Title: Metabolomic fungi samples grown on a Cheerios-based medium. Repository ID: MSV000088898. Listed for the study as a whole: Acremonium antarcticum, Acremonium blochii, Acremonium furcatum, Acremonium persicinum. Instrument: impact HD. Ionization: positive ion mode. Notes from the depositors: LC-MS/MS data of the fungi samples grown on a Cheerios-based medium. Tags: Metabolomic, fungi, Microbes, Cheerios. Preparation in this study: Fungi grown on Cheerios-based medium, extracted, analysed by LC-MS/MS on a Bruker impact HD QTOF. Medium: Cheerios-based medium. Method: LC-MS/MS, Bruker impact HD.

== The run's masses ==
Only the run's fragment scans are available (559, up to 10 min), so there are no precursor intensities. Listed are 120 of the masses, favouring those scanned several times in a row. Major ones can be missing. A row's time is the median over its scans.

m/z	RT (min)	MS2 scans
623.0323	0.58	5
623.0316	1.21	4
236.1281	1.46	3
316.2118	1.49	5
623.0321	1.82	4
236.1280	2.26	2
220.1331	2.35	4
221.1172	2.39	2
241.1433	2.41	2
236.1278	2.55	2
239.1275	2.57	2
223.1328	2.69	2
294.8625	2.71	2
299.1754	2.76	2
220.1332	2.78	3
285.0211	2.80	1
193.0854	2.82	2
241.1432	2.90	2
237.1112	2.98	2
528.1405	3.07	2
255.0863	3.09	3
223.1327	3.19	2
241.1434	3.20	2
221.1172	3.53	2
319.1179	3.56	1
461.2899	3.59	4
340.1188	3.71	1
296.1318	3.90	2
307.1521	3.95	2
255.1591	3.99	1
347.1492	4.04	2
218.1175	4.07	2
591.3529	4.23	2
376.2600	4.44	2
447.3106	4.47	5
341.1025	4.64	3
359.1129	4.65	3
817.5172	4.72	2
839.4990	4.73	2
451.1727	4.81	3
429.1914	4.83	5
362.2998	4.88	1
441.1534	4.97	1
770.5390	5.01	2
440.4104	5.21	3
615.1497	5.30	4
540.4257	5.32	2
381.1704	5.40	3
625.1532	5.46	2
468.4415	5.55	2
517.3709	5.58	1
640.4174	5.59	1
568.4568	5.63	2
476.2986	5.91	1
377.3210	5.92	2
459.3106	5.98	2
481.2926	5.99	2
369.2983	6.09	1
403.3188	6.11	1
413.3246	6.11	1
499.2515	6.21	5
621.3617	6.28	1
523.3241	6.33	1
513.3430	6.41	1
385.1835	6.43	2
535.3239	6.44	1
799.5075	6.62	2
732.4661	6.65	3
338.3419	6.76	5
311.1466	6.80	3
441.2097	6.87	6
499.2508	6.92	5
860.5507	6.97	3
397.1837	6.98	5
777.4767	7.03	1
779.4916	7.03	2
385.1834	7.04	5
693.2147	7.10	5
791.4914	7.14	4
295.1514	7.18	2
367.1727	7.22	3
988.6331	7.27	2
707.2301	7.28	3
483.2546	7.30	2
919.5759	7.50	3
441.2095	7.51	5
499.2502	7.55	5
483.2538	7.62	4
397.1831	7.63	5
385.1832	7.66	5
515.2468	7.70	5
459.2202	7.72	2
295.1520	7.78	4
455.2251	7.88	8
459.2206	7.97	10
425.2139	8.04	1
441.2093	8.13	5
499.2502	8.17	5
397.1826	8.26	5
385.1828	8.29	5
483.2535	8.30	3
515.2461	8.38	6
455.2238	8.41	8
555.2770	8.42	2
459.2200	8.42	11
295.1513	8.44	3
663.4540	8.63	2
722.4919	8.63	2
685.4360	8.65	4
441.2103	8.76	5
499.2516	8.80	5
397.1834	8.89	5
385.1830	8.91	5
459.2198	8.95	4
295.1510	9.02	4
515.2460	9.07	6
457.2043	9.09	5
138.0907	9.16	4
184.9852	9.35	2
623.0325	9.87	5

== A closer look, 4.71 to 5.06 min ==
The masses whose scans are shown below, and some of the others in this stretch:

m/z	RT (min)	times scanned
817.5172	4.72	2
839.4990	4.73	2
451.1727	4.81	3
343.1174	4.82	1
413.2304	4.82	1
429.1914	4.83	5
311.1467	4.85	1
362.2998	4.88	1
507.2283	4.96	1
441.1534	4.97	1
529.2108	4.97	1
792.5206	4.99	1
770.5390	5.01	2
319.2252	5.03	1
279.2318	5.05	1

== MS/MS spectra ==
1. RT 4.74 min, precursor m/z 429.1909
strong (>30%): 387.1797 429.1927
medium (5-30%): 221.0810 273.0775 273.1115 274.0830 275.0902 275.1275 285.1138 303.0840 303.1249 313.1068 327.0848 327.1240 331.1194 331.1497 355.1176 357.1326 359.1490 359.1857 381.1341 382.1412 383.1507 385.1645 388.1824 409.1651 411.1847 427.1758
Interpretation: Tentative composition C24H29O7+.
Peak assignments: 221.0810: C12H13O4+; 273.1115: C16H17O4+ (loss of C8H12O3); 275.0902: C15H15O5+ (loss of C9H14O2); 275.1275: C16H19O4+ (loss of C8H10O3); 285.1138: C17H17O4+ (loss of C7H12O3); 303.0840: C16H15O6+ (loss of C8H14O); 313.1068: C18H17O5+ (loss of C6H12O2); 327.0848: C18H15O6+ (loss of C6H14O); 327.1240: C19H19O5+ (loss of C5H10O2); 331.1194: C18H19O6+ (loss of C6H10O); 355.1176: C20H19O6+ (loss of C4H10O); 357.1326: C20H21O6+ (loss of C4H8O); 359.1490: C20H23O6+ (loss of C4H6O); 359.1857: C21H27O5+ (loss of C3H2O2); 381.1341: C22H21O6+; 383.1507: C22H23O6+ (loss of C2H6O); 385.1645: C22H25O6+ (loss of C2H4O); 387.1797: C22H27O6+ (loss of C2H2O); 429.1927: C24H29O7+ precursor

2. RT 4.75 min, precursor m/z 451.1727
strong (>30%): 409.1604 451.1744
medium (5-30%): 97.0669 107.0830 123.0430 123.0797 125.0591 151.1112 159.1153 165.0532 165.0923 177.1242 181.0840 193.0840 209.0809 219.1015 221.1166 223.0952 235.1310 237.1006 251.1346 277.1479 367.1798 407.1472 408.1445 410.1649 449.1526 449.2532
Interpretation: Tentative composition C24H28NaO7+.
Peak assignments: 125.0591: C7H9O2+; 151.1112: C10H15O+; 177.1242: C10H18NaO+; 219.1015: C13H15O3+; 221.1166: C13H17O3+; 409.1604: C22H26NaO6+ (loss of C2H2O); 451.1744: C24H28NaO7+ precursor

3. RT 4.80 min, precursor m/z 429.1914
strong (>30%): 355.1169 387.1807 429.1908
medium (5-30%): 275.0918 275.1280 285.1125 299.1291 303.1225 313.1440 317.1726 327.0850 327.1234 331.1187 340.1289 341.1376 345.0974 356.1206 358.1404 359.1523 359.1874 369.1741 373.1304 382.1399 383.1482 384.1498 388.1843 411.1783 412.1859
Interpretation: Tentative composition C24H29O7+.
Peak assignments: 275.0918: C15H15O5+ (loss of C9H14O2); 275.1280: C16H19O4+ (loss of C8H10O3); 285.1125: C17H17O4+ (loss of C7H12O3); 299.1291: C18H19O4+ (loss of C6H10O3); 303.1225: C17H19O5+ (loss of C7H10O2); 313.1440: C19H21O4+ (loss of C5H8O3); 317.1726: C19H25O4+ (loss of C5H4O3); 327.0850: C18H15O6+ (loss of C6H14O); 327.1234: C19H19O5+ (loss of C5H10O2); 331.1187: C18H19O6+ (loss of C6H10O); 341.1376: C20H21O5+ (loss of C4H8O2); 345.0974: C18H17O7+ (loss of C6H12); 355.1169: C20H19O6+ (loss of C4H10O); 359.1874: C21H27O5+ (loss of C3H2O2); 373.1304: C20H21O7+ (loss of C4H8); 383.1482: C22H23O6+ (loss of C2H6O); 387.1807: C22H27O6+ (loss of C2H2O); 411.1783: C24H27O6+ (loss of H2O); 429.1908: C24H29O7+ precursor

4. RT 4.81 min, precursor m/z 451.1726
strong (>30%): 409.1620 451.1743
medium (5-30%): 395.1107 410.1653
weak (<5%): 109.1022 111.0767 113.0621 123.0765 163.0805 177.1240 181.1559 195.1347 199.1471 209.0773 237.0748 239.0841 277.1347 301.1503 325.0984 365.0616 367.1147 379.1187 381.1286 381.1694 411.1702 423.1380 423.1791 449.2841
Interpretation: Tentative composition C24H28NaO7+.
Chance of each structure for C24H28O7 [M+Na]+: COc1cc(CC(C)C(C)C(=O)c2ccc(OC(C)=O)c(OC)c2)ccc1OC(C)=O 0.18; COc1cc2c(c(OC(C)=O)c1OC)-c1c(cc3c(c1OC)OCO3)CC(C)C(C)C2 0.05; COc1cc(CC2COCC2Cc2ccc(OC(C)=O)c(OC)c2)ccc1OC(C)=O (in silico) 0.03; not listed 0.74
Peak assignments: 395.1107: C20H20NaO7+ (loss of C4H8); 409.1620: C22H26NaO6+ (loss of C2H2O); 451.1743: C24H28NaO7+ precursor

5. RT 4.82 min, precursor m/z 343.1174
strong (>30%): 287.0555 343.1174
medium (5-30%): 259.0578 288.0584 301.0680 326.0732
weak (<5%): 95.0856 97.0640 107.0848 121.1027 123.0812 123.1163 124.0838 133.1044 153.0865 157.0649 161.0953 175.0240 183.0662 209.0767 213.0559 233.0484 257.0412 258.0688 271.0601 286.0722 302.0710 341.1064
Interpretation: Likely formula C19H18O6 ([M+H]+, ion C19H19O6+).
Chance of each structure for C19H18O6 [M+H]+: C=CC(C)(C)c1c(O)c2c3c(c(O)cc(C)c3c1O)C(O)=C(O)C2=O 0.19; 1,4,6-Trihydroxy-5-methoxy-7-prenylxanthone, COc1c(O)c(CC=C(C)C)cc2c(=O)c3c(O)ccc(O)c3oc12 0.07; Umbilicaxanthone A, COc1cc(CC=C(C)C)c(O)c2c(=O)c3cc(O)cc(O)c3oc12 0.07; not listed 0.67
Peak assignments: 95.0856: C7H11+; 107.0848: C8H11+; 183.0662: C9H11O4+ (loss of C10H8O2); 213.0559: C13H9O3+ (loss of C6H10O3); 259.0578: C14H11O5+ (loss of C5H8O); 271.0601: C15H11O5+ (loss of C4H8O); 287.0555: C15H11O6+ (loss of C4H8); 301.0680: C16H13O6+ (loss of C3H6); 343.1174: C19H19O6+ precursor

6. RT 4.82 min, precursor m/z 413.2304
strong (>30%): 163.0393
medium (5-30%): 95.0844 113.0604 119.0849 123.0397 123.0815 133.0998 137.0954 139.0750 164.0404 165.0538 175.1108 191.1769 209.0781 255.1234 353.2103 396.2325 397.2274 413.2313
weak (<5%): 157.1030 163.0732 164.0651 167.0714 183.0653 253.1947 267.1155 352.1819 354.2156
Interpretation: Tentative composition C25H33O5+.
Chance of each structure for C25H34O6 [M+H-H2O]+: Stachybotrysin B, CC(=O)OC1CCC2(C)C(CCC(C)C23Cc2c(O)cc(CO)c(C=O)c2O3)C1(C)C 0.15; not listed 0.85
Peak assignments: 95.0844: C7H11+; 113.0604: C6H9O2+; 119.0849: C9H11+; 133.0998: C10H13+; 137.0954: C9H13O+; 139.0750: C8H11O2+; 163.0393: C9H7O3+; 165.0538: C9H9O3+; 175.1108: C12H15O+; 183.0653: C9H11O4+; 253.1947: C19H25+ (loss of C6H8O5); 255.1234: C13H19O5+ (loss of C12H14); 353.2103: C23H29O3+ (loss of C2H4O2); 413.2313: C25H33O5+ precursor

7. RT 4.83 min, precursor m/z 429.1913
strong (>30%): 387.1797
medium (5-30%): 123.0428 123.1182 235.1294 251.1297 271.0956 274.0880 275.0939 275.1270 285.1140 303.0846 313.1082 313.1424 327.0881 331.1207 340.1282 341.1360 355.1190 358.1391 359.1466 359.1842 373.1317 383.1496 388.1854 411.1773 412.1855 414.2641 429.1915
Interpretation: Tentative composition C24H29O7+.
Peak assignments: 271.0956: C16H15O4+ (loss of C8H14O3); 275.1270: C16H19O4+ (loss of C8H10O3); 303.0846: C16H15O6+ (loss of C8H14O); 313.1082: C18H17O5+ (loss of C6H12O2); 313.1424: C19H21O4+ (loss of C5H8O3); 327.0881: C18H15O6+ (loss of C6H14O); 341.1360: C20H21O5+ (loss of C4H8O2); 355.1190: C20H19O6+ (loss of C4H10O); 359.1466: C20H23O6+ (loss of C4H6O); 359.1842: C21H27O5+ (loss of C3H2O2); 383.1496: C22H23O6+ (loss of C2H6O); 387.1797: C22H27O6+ (loss of C2H2O); 411.1773: C24H27O6+ (loss of H2O); 429.1915: C24H29O7+ precursor

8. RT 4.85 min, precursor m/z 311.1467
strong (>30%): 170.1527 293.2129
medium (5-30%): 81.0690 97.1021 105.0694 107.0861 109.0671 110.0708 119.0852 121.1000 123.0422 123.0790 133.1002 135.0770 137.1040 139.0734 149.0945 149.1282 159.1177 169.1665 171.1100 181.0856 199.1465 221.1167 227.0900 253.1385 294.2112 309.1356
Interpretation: Small ions: 159.1177 C12H15+, 119.0852 C9H11+, 107.0861 C8H11+, 105.0694 C8H9+, 97.1021 C7H13+.

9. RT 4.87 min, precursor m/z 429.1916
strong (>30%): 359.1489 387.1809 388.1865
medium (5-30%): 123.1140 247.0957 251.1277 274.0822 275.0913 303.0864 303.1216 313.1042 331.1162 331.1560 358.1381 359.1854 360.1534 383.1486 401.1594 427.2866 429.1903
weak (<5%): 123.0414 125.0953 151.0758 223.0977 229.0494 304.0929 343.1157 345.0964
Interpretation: Tentative composition C24H29O7+.
Peak assignments: 125.0953: C8H13O+; 151.0758: C9H11O2+; 223.0977: C12H15O4+; 247.0957: C14H15O4+ (loss of C10H14O3); 251.1277: C14H19O4+ (loss of C10H10O3); 275.0913: C15H15O5+ (loss of C9H14O2); 303.0864: C16H15O6+ (loss of C8H14O); 303.1216: C17H19O5+ (loss of C7H10O2); 313.1042: C18H17O5+ (loss of C6H12O2); 331.1162: C18H19O6+ (loss of C6H10O); 331.1560: C19H23O5+ (loss of C5H6O2); 359.1489: C20H23O6+ (loss of C4H6O); 359.1854: C21H27O5+ (loss of C3H2O2); 383.1486: C22H23O6+ (loss of C2H6O); 387.1809: C22H27O6+ (loss of C2H2O); 401.1594: C22H25O7+ (loss of C2H4); 429.1903: C24H29O7+ precursor

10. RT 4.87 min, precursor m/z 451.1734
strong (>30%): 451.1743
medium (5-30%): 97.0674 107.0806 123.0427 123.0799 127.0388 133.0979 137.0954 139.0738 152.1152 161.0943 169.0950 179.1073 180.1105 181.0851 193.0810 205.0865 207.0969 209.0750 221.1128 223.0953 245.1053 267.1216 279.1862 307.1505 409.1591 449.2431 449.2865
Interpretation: Tentative composition C24H28NaO7+. A better scan would help confirm this.
Chance of each structure for C24H28O7 [M+Na]+: COc1cc(CC(C)C(C)C(=O)c2ccc(OC(C)=O)c(OC)c2)ccc1OC(C)=O 0.13; COc1cc2c(c(OC(C)=O)c1OC)-c1c(cc3c(c1OC)OCO3)CC(C)C(C)C2 0.03; not listed 0.84
Peak assignments: 127.0388: C6H7O3+; 137.0954: C9H13O+; 161.0943: C9H14NaO+; 179.1073: C11H15O2+; 181.0851: C10H13O3+; 205.0865: C12H13O3+; 221.1128: C11H18NaO3+; 409.1591: C22H26NaO6+ (loss of C2H2O); 451.1743: C24H28NaO7+ precursor

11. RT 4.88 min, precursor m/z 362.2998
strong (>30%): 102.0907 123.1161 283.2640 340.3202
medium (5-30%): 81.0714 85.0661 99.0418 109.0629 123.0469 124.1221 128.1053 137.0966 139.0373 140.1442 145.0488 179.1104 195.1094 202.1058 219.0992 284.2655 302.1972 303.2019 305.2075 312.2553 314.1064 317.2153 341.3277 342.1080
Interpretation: Small ions: 140.1442 C9H18N+, 137.0966 C9H13O+.

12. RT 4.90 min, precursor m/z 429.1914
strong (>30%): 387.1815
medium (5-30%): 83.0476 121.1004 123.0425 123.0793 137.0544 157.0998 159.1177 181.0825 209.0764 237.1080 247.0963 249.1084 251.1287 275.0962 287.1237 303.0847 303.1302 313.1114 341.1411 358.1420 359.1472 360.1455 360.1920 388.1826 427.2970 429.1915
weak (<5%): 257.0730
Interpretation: Tentative composition C24H29O7+.
Peak assignments: 121.1004: C9H13+; 157.0998: C12H13+; 159.1177: C12H15+; 247.0963: C14H15O4+ (loss of C10H14O3); 251.1287: C14H19O4+ (loss of C10H10O3); 303.0847: C16H15O6+ (loss of C8H14O); 359.1472: C20H23O6+ (loss of C4H6O); 387.1815: C22H27O6+ (loss of C2H2O); 429.1915: C24H29O7+ precursor

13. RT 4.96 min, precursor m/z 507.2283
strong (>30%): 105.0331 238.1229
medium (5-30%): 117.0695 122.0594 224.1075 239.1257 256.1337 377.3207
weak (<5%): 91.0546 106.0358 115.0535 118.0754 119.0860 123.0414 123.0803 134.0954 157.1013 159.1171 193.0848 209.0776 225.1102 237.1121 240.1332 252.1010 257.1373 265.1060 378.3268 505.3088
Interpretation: [M+H]+, C32H30N2O4, O=C(NC(COC(=O)C(Cc1ccccc1)NC(=O)c1ccccc1)Cc1ccccc1)c1ccccc1, Asperphenamate [level 2]. Compound class: Organic acids and derivatives > Carboxylic acids and derivatives.
Peak assignments: 105.0331: C7H5O+ benzoyl; 115.0535: C9H7+; 117.0695: C9H9+; 122.0594: C7H8NO+ from *NC(=O)c1ccccc1; 134.0954: C9H12N+; 224.1075: C15H14NO+ from *C(Cc1ccccc1)NC(=O)c1ccccc1; 238.1229: C16H16NO+ from *CC(Cc1ccccc1)NC(=O)c1ccccc1; 252.1010: C16H14NO2+; 256.1337: C16H18NO2+

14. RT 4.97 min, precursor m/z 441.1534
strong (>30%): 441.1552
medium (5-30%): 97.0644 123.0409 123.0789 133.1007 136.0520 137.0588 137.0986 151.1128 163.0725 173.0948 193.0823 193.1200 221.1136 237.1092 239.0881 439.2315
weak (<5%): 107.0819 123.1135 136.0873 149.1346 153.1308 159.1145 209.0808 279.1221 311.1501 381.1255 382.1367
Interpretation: Tentative composition C22H26NaO8+. This ion alone may not settle the call.
Peak assignments: 97.0644: C6H9O+; 133.1007: C10H13+; 151.1128: C10H15O+; 163.0725: C8H12NaO2+; 173.0948: C12H13O+; 193.0823: C9H14NaO3+; 193.1200: C10H18NaO2+; 221.1136: C11H18NaO3+; 239.0881: C10H16NaO5+; 279.1221: C15H19O5+ (loss of C7H7NaO3); 311.1501: C16H23O6+ (loss of C6H3NaO2); 441.1552: C22H26NaO8+ precursor

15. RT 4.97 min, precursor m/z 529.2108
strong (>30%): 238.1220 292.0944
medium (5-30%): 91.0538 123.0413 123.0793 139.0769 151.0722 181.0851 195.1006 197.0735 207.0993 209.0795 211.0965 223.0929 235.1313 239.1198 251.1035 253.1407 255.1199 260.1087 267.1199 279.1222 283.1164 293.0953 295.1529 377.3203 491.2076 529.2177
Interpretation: Elutes with scan 13, and the two masses fit one molecule, C32H30N2O4, as [M+H]+ there and [M+Na]+ here. [M+Na]+ of C32H30N2O4, probably Asperphenamate, O=C(NC(COC(=O)C(Cc1ccccc1)NC(=O)c1ccccc1)Cc1ccccc1)c1ccccc1.
Chance of each structure for C32H30N2O4 [M+Na]+: Asperphenamate, O=C(NC(COC(=O)C(Cc1ccccc1)NC(=O)c1ccccc1)Cc1ccccc1)c1ccccc1 0.83; not listed 0.17
Peak assignments: 91.0538: C7H7+ benzyl/tropylium; 181.0851: C10H13O3+; 195.1006: C11H15O3+; 207.0993: C10H16NaO3+; 211.0965: C11H15O4+; 223.0929: C10H16NaO4+; 238.1220: C16H16NO+ from *CC(Cc1ccccc1)NC(=O)c1ccccc1

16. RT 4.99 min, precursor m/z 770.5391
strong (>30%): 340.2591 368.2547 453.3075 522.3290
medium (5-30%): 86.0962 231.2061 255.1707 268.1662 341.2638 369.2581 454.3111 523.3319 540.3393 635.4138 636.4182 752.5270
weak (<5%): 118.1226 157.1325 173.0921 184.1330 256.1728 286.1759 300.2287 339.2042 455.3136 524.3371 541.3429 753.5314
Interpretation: Tentatively CCCCCCCC(=O)NCC(=O)NC(C)C(=O)NC(CC(C)C)C(=O)NC(C)(C)C(=O)NC(CO)C(=O)NC(C(=O)NC(CO)CC(C)C)C(C)CC or a related isomer (C38H71N7O9, [M+H]+).
Chance of each structure for C38H71N7O9 [M+H]+: CCCCCCCC(=O)NCC(=O)NC(C)C(=O)NC(CC(C)C)C(=O)NC(C)(C)C(=O)NC(CO)C(=O)NC(C(=O)NC(CO)CC(C)C)C(C)CC 0.23; not listed 0.77
Peak assignments: 86.0962: C5H12N+; 231.2061: C12H27N2O2+; 255.1707: C13H23N2O3+; 268.1662: C13H22N3O3+; 300.2287: C15H30N3O3+; 340.2591: C18H34N3O3+; 522.3290: C26H44N5O6+; 540.3393: C26H46N5O7+; 752.5270: C38H70N7O8+ (loss of H2O)

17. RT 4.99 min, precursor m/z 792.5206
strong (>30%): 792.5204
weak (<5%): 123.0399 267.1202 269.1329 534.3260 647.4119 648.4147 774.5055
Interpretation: Appears at about the same time as scan 16, and the two masses fit one molecule, C38H71N7O9, as [M+H]+ there and [M+Na]+ here. Tentatively CCCCCCCC(=O)NCC(=O)NC(C)C(=O)NC(CC(C)C)C(=O)NC(C)(C)C(=O)NC(CO)C(=O)NC(C(=O)NC(CO)CC(C)C)C(C)CC or a related isomer (C38H71N7O9, [M+Na]+). This ion alone may not settle the call.
Peak assignments: 774.5055: C38H69N7NaO8+ (loss of H2O); 792.5204: C38H71N7NaO9+ precursor

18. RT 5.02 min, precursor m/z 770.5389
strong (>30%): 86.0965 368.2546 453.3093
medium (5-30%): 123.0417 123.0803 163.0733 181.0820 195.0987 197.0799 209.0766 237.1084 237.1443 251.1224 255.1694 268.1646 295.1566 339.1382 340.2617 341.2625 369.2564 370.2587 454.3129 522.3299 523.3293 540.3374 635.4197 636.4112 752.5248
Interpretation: Tentatively CCCCCCCC(=O)NCC(=O)NC(C)C(=O)NC(CC(C)C)C(=O)NC(C)(C)C(=O)NC(CO)C(=O)NC(C(=O)NC(CO)CC(C)C)C(C)CC or a related isomer (C38H71N7O9, [M+H]+).
Chance of each structure for C38H71N7O9 [M+H]+: CCCCCCCC(=O)NCC(=O)NC(C)C(=O)NC(CC(C)C)C(=O)NC(C)(C)C(=O)NC(CO)C(=O)NC(C(=O)NC(CO)CC(C)C)C(C)CC 0.23; not listed 0.77
Peak assignments: 86.0965: C5H12N+; 163.0733: C6H7N6+; 197.0799: C10H13O4+; 251.1224: C9H19N2O6+; 255.1694: C13H23N2O3+; 268.1646: C13H22N3O3+; 340.2617: C23H34NO+; 453.3093: C23H41N4O5+; 522.3299: C26H44N5O6+; 752.5248: C38H70N7O8+ (loss of H2O)

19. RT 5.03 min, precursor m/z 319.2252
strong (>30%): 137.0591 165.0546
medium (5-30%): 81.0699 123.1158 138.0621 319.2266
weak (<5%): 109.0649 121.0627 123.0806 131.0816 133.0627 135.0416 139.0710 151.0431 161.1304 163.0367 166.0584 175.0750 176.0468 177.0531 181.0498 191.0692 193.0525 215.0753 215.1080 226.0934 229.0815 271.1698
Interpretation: Tentative composition C20H31O3+.
Peak assignments: 81.0699: C6H9+; 109.0649: C7H9O+; 123.1158: C9H15+ (loss of C11H16O3); 165.0546: C9H9O3+ (loss of C11H22); 175.0750: C11H11O2+ (loss of C9H20O); 191.0692: C11H11O3+ (loss of C9H20); 319.2266: C20H31O3+ precursor

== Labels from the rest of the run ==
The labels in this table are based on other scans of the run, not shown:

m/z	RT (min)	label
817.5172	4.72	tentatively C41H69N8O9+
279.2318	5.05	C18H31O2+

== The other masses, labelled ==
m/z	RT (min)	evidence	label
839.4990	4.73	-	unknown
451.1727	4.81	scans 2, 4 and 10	tentatively C24H28NaO7+
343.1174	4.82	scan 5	probably C19H18O6 [M+H]+
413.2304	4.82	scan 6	tentatively C25H33O5+
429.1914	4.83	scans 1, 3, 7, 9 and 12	tentatively C24H29O7+
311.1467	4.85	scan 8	unknown
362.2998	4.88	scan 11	unknown
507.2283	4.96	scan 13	putatively Asperphenamate, C32H30N2O4 [M+H]+
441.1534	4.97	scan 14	tentatively C22H26NaO8+
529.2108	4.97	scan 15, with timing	probably [M+Na]+ of the molecule that gives 507.2283 (putatively Asperphenamate)
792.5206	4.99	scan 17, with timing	probably [M+Na]+ of the molecule that gives 770.5390 (C38H71N7O9)
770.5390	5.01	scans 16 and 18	tentatively CCCCCCCC(=O)NCC(=O)NC(C)C(=O)NC(CC(C)C)C(=O)NC(C)(C)C(=O)NC(CO)C(=O)NC(C(=O)NC(CO)CC(C)C)C(C)CC or an isomer, C38H71N7O9 [M+H]+
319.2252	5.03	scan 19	tentatively C20H31O3+

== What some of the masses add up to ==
- At 4.96 min, 2 masses probably come from one molecule, putatively Asperphenamate (C32H30N2O4): 507.2283 [M+H]+ and 529.2108 [M+Na]+.
- At 5.01 min, 2 masses probably come from one molecule, tentatively CCCCCCCC(=O)NCC(=O)NC(C)C(=O)NC(CC(C)C)C(=O)NC(C)(C)C(=O)NC(CO)C(=O)NC(C(=O)NC(CO)CC(C)C)C(C)CC or an isomer (C38H71N7O9): 770.5390 [M+H]+ and 792.5206 [M+Na]+.